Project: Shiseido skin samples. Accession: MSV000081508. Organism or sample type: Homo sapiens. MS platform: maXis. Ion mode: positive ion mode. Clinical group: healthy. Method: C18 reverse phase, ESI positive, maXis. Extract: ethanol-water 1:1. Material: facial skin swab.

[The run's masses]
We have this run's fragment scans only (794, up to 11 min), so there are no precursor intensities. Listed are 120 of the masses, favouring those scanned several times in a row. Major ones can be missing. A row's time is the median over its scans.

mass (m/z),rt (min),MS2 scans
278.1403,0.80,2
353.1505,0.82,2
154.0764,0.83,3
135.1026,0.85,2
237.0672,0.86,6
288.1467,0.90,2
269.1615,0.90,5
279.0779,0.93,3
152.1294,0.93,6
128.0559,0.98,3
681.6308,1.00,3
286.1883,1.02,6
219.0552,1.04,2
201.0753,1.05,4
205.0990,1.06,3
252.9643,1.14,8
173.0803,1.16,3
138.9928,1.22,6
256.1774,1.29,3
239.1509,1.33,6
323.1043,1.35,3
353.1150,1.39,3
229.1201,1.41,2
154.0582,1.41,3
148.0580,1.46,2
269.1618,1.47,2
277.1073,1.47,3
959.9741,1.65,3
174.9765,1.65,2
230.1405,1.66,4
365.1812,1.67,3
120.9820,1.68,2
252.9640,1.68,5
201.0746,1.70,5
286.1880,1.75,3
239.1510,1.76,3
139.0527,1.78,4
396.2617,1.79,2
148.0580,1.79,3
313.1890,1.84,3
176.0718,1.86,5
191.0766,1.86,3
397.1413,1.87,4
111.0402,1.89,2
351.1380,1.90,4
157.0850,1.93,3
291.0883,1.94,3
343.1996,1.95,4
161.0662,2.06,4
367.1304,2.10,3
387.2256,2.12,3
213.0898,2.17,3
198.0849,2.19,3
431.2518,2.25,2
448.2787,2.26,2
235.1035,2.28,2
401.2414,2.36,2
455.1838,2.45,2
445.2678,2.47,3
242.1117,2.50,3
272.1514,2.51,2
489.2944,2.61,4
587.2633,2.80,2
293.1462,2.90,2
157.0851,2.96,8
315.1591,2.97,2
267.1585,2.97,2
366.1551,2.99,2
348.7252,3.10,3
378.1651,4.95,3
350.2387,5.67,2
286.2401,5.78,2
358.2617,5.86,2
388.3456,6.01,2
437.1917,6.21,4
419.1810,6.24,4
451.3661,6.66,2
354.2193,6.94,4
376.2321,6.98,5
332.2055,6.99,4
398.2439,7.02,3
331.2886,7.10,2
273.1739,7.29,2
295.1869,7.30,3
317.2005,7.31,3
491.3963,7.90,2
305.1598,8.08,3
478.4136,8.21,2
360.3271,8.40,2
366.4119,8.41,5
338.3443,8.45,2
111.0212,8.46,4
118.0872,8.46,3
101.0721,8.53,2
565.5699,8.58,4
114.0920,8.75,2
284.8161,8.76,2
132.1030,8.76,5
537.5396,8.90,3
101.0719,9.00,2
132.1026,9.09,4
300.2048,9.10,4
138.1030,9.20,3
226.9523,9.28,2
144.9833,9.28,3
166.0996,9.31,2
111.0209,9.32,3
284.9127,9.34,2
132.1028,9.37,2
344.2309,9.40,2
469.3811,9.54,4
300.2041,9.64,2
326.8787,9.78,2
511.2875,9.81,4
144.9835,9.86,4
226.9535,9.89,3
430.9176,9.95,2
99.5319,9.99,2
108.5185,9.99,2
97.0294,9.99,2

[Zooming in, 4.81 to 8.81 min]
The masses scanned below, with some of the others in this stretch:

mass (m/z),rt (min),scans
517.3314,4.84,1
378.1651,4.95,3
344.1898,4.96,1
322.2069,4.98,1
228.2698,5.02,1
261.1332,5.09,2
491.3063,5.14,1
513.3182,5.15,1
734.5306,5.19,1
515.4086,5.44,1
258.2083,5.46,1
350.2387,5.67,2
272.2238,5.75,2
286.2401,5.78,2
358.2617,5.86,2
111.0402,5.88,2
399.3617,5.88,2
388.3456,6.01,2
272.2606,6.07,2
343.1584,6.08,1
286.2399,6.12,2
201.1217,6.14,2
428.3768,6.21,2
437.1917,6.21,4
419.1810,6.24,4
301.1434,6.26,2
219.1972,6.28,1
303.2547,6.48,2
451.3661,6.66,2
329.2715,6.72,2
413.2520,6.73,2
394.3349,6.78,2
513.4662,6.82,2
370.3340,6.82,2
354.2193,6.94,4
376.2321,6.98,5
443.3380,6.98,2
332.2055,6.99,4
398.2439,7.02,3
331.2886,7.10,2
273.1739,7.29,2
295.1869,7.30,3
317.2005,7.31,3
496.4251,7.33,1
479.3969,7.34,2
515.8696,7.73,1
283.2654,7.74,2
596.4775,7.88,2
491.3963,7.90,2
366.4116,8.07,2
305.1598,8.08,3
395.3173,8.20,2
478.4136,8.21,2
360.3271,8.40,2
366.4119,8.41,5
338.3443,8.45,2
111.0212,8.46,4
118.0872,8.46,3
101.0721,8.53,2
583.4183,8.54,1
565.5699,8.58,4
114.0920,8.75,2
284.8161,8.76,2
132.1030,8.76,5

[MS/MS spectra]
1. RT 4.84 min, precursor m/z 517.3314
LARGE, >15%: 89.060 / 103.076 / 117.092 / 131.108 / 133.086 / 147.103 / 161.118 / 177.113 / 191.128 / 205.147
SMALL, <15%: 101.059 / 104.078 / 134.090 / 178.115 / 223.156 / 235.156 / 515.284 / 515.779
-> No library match. Formula candidates: C26H49N2O6S+ 0.29. Fragments with one fitting formula: 89.060 C4H9O2+. Commonly read as 89.060 (polyethylene glycol unit), though other structures fit.

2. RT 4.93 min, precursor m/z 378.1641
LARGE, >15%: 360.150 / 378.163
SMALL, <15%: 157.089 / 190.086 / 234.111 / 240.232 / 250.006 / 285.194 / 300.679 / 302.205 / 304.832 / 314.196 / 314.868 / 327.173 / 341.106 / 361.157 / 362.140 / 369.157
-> Reduced haloperidol, OC(CCCN1CCC(O)(c2ccc(Cl)cc2)CC1)c1ccc(F)cc1; C21H25ClFNO2, [M+H]+. No standard was run.
Annotated peaks:
  190.086 C11H12NO2+
  250.006 C12H6ClFNO2+
  327.173 C21H24FO2+ (H2ClN lost)
  360.150 C21H24ClFNO+ (H2O lost)
  378.163 C21H26ClFNO2+ (precursor)
Possible structures for C21H25ClFNO2 [M+H]+ (probability):
  1.00 Reduced haloperidol, OC(CCCN1CCC(O)(c2ccc(Cl)cc2)CC1)c1ccc(F)cc1
  0.00 not listed

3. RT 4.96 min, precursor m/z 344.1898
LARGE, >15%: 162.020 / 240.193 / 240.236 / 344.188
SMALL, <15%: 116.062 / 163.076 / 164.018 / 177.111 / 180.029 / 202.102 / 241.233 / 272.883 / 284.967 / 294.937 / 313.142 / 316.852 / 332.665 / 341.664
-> [M+Na]+ of C15H31NO4S; a weak lead is 2-[dodecanoyl(methyl)amino]ethanesulfonic acid, CCCCCCCCCCCC(=O)N(C)CCS(=O)(=O)O or something close to it. This scan alone may not settle the call.
Annotated peaks:
  163.076 C10H11O2+
  240.193 C12H27NNaO2+
  313.142 C14H26NaO4S+ (CH5N lost)
  344.188 C15H31NNaO4S+ (precursor)

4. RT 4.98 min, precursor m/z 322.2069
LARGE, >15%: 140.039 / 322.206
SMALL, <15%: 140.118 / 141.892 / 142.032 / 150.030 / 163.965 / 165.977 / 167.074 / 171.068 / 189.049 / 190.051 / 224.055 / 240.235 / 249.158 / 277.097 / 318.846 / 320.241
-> Appears at about the same time as scan 3, and together they fit one molecule, C15H31NO4S, as [M+Na]+ there and [M+H]+ here. [M+H]+ of C15H31NO4S; a weak lead is 2-[dodecanoyl(methyl)amino]ethanesulfonic acid, CCCCCCCCCCCC(=O)N(C)CCS(=O)(=O)O or something close to it.
Annotated peaks:
  140.039 C3H10NO3S+
  142.032 C6H8NOS+
  322.206 C15H32NO4S+ (precursor)

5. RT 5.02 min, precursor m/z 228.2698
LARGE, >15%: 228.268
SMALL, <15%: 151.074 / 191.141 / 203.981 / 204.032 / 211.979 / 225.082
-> Best ion formula, uncertain: C15H34N+. This scan alone may not settle the call.

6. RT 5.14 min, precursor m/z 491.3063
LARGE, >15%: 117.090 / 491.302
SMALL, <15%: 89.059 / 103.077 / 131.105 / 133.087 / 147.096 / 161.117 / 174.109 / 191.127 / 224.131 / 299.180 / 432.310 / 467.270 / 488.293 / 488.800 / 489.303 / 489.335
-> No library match. Formula: undetermined. Fragments with one fitting formula: 89.059 C4H9O2+. Commonly read as 89.059 (polyethylene glycol unit), though other structures fit.

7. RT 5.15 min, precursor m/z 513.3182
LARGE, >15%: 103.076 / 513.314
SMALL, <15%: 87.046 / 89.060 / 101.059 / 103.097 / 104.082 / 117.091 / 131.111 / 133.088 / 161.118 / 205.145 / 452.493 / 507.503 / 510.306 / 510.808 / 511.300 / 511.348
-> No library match. Formula: undetermined. Fragments with one fitting formula: 103.097 C3H11N4+, 89.060 C4H9O2+. Commonly read as 89.060 (polyethylene glycol unit), though other structures fit.

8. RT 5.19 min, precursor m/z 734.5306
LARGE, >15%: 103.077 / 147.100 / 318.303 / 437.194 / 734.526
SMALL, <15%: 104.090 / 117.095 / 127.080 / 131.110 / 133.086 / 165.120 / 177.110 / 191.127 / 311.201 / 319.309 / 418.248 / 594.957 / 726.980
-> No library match. Formula: undetermined.

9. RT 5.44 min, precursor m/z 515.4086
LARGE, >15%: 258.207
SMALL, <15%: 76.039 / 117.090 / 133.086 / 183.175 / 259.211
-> Composition C28H55N2O6+; not identified further. Likely class: Carboxylic acids and derivatives.
Annotated peaks:
  76.039 C2H6NO2+
  183.175 C12H23O+
  258.207 C14H28NO3+

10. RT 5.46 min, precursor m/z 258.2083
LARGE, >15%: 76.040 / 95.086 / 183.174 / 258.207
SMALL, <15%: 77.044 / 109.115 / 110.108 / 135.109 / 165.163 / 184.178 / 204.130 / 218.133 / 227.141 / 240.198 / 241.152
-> Composition C14H28NO3+; not identified further. Likely class: Carboxylic acids and derivatives.
Annotated peaks:
  76.040 C2H6NO2+
  95.086 C7H11+
  183.174 C12H23O+ (C2H5NO2 lost)
  240.198 C14H26NO2+ (H2O lost)
  258.207 C14H28NO3+ (precursor)

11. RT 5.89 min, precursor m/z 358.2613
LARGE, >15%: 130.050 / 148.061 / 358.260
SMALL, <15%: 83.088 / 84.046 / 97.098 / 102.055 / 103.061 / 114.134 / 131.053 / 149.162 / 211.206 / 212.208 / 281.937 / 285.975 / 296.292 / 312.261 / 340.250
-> Composition C19H36NO5+; not identified further. Likely class: Carboxylic acids and derivatives.
Annotated peaks:
  84.046 C4H6NO+
  102.055 C4H8NO2+
  130.050 C5H8NO3+
  148.061 C5H10NO4+
  211.206 C14H27O+
  340.250 C19H34NO4+ (H2O lost)
  358.260 C19H36NO5+ (precursor)

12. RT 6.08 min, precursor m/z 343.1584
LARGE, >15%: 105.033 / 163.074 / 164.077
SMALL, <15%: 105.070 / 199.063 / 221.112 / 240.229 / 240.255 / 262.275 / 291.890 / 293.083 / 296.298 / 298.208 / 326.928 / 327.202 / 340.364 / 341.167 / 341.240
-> [M+H]+ of C20H22O5; a weak lead is Di(propylene glycol) dibenzoate, CC(COCC(C)OC(=O)c1ccccc1)OC(=O)c1ccccc1 or something close to it. This scan alone may not settle the call.
Annotated peaks:
  105.033 C7H5O+
  105.070 C8H9+
  163.074 C10H11O2+
Possible structures for C20H22O5 [M+H]+ (probability):
  0.42 Di(propylene glycol) dibenzoate, CC(COCC(C)OC(=O)c1ccccc1)OC(=O)c1ccccc1
  0.07 3-(3-benzoyloxypropoxy)propyl benzoate, O=C(OCCCOCCCOC(=O)c1ccccc1)c1ccccc1
  0.07 2-(2-benzoyloxypropoxy)propyl benzoate, CC(COC(=O)c1ccccc1)OCC(C)OC(=O)c1ccccc1
  0.44 not listed

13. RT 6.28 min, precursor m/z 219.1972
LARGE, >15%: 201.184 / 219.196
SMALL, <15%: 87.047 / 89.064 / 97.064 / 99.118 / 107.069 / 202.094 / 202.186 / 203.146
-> Best ion formula, uncertain: C12H27O3+.
Annotated peaks:
  97.064 C6H9O+
  99.118 C7H15+
  107.069 C4H11O3+
  201.184 C12H25O2+ (H2O lost)
  219.196 C12H27O3+ (precursor)

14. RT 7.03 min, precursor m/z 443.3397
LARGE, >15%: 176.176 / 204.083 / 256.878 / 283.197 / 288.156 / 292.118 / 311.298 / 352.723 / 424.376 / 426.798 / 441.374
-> Best ion formula, uncertain: C23H48NaO6+. Another ion of the same compound would help confirm this.

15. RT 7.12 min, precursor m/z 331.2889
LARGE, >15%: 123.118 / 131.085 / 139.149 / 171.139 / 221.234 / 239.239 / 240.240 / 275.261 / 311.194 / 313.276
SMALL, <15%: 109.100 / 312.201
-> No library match. Formula: undetermined. Neutral losses: H2O to 313.276. Fragments with one fitting formula: 139.149 C10H19+, 123.118 C9H15+.

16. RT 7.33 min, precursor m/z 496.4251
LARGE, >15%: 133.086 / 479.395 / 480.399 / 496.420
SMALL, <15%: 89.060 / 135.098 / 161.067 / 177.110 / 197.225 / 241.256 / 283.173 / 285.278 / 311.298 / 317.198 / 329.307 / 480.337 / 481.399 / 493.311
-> [M+NH4]+ of C26H54O7; a weak lead is 3,6,9,12,15,18-Hexaoxadotriacontan-1-ol, CCCCCCCCCCCCCCOCCOCCOCCOCCOCCOCCO or something close to it.
Annotated peaks:
  283.173 C12H27O7+
  479.395 C26H55O7+ (NH3 lost)
  496.420 C26H58NO7+ (precursor)

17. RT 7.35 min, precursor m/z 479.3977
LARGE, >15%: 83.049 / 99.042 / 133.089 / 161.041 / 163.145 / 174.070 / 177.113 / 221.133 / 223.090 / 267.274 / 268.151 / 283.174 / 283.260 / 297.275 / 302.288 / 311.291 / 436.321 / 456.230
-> Elutes with scan 16, and together they fit one molecule, C26H54O7, as [M+NH4]+ there and [M+H]+ here. The ion is then C26H55O7+.

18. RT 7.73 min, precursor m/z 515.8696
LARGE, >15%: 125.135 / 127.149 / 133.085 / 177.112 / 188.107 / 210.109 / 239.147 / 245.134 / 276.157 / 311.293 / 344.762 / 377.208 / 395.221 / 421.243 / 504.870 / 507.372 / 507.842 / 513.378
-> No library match. Formula: undetermined. Fragments with one fitting formula: 127.149 C9H19+.

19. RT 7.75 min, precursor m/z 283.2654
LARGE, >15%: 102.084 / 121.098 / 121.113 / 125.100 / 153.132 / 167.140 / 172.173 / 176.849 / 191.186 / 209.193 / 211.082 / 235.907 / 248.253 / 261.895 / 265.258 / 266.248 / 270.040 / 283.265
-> Best ion formula, uncertain: C18H35O2+. This scan alone may not settle the call. Some main peaks are unassigned, so the spectrum may be mixed.

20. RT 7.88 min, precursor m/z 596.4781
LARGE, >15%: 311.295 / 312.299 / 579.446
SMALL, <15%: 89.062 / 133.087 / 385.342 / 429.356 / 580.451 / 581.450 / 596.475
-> Best ion formula, uncertain: C31H66NO9+.
Annotated peaks:
  311.295 C20H39O2+
  579.446 C31H63O9+ (NH3 lost)
  596.475 C31H66NO9+ (precursor)
Possible structures for C31H62O9 [M+NH4]+ (probability):
  0.10 CCCCCCCCCCCCCCCCCC(=O)OCCOCC(COCCOCCOCCO)OCCO (in silico)
  0.03 CCCCCCCCCCCCCCCCCC(=O)OCCOCC(O)COCCOCCOCCOCCO (in silico)
  0.87 not listed

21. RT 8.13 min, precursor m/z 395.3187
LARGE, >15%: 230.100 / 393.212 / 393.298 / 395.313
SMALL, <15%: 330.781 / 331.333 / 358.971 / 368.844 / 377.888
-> Best ion formula, uncertain: C24H43O4+. This scan alone may not settle the call.

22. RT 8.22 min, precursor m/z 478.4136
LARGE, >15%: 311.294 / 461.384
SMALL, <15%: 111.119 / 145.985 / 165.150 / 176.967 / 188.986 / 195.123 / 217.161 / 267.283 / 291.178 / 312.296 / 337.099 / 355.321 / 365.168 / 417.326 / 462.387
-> Composition C26H56NO6+; not identified further. Some main peaks are unassigned, so the spectrum may be mixed.

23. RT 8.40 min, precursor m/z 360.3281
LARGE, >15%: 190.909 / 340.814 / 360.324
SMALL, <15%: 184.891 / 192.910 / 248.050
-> Best ion formula, uncertain: C22H43NNaO+. Another ion of the same compound would help confirm this.

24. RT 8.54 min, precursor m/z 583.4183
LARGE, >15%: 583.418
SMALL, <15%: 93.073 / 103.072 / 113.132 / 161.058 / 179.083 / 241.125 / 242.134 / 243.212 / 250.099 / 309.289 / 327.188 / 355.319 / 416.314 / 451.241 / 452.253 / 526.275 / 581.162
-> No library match. Formula: undetermined. Fragments with one fitting formula: 113.132 C8H17+.

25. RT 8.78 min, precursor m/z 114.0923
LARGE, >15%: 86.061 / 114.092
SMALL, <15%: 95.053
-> Composition C6H12NO+; not identified further.
Annotated peaks:
  86.061 C4H8NO+ (C2H4 lost)
  114.092 C6H12NO+ (precursor)

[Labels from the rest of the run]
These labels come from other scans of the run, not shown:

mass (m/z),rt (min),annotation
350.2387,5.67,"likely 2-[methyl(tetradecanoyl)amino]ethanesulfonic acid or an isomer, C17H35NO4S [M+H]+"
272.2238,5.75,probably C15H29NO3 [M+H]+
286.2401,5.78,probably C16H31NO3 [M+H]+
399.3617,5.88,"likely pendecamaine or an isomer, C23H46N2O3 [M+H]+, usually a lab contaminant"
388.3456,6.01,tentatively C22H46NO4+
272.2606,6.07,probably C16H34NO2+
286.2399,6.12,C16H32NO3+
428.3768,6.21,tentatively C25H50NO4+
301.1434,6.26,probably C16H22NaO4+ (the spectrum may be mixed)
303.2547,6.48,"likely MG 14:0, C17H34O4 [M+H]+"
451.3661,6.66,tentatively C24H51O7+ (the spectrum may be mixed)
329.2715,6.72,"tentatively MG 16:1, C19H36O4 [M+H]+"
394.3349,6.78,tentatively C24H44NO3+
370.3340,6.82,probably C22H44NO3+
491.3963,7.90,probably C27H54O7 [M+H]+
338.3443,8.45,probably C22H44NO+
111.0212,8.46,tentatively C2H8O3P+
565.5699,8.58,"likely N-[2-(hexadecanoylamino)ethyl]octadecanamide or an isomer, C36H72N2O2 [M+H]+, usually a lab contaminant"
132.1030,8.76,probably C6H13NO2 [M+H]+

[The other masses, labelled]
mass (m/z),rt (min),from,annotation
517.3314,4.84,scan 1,unlabelled
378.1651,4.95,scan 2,"Reduced haloperidol, C21H25ClFNO2 [M+H]+"
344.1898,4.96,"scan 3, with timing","probably [M+Na]+ of the molecule that gives 322.2069 (C15H31NO4S), usually a lab contaminant"
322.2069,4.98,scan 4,"tentatively 2-[dodecanoyl(methyl)amino]ethanesulfonic acid or an isomer, C15H31NO4S [M+H]+, usually a lab contaminant"
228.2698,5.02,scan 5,tentatively C15H34N+
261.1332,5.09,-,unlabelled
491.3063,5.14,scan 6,unlabelled
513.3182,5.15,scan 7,unlabelled
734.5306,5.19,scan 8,unlabelled
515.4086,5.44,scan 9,C28H55N2O6+
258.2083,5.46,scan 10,C14H28NO3+
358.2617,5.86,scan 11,C19H36NO5+
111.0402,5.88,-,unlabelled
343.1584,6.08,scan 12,"tentatively Di(propylene glycol) dibenzoate or an isomer, C20H22O5 [M+H]+, usually a lab contaminant"
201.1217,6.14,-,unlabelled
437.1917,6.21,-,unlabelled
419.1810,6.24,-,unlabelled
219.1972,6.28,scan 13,tentatively C12H27O3+
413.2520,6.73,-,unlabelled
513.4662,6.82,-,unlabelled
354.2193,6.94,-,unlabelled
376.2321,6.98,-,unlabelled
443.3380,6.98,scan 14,tentatively C23H48NaO6+
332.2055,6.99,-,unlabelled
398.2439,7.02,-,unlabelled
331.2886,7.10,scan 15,unlabelled
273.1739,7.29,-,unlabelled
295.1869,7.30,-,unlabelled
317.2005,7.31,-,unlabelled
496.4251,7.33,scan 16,"tentatively 3,6,9,12,15,18-Hexaoxadotriacontan-1-ol or an isomer, C26H54O7 [M+NH4]+, usually a lab contaminant"
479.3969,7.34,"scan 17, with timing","probably [M+H]+ of the molecule that gives 496.4251 (tentatively 3,6,9,12,15,18-Hexaoxadotriacontan-1-ol or an isomer), usually a lab contaminant"
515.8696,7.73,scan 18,unlabelled
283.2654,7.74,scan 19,tentatively C18H35O2+ (the spectrum may be mixed)
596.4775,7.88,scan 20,tentatively C31H66NO9+
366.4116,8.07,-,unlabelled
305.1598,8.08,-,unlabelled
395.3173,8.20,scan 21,tentatively C24H43O4+
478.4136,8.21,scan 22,probably C26H56NO6+ (the spectrum may be mixed)
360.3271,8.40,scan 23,tentatively C22H43NNaO+
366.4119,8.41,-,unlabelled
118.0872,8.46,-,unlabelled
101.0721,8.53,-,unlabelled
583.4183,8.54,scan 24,unlabelled
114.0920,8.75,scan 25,C6H12NO+
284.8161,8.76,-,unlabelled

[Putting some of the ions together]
- At 4.98 min, 2 masses probably come from one molecule, tentatively 2-[dodecanoyl(methyl)amino]ethanesulfonic acid or an isomer (C15H31NO4S), usually a lab contaminant: 322.2069 [M+H]+ and 344.1898 [M+Na]+.
- At 7.33 min, 2 masses probably come from one molecule, tentatively 3,6,9,12,15,18-Hexaoxadotriacontan-1-ol or an isomer (C26H54O7), usually a lab contaminant: 496.4251 [M+NH4]+ and 479.3969 [M+H]+.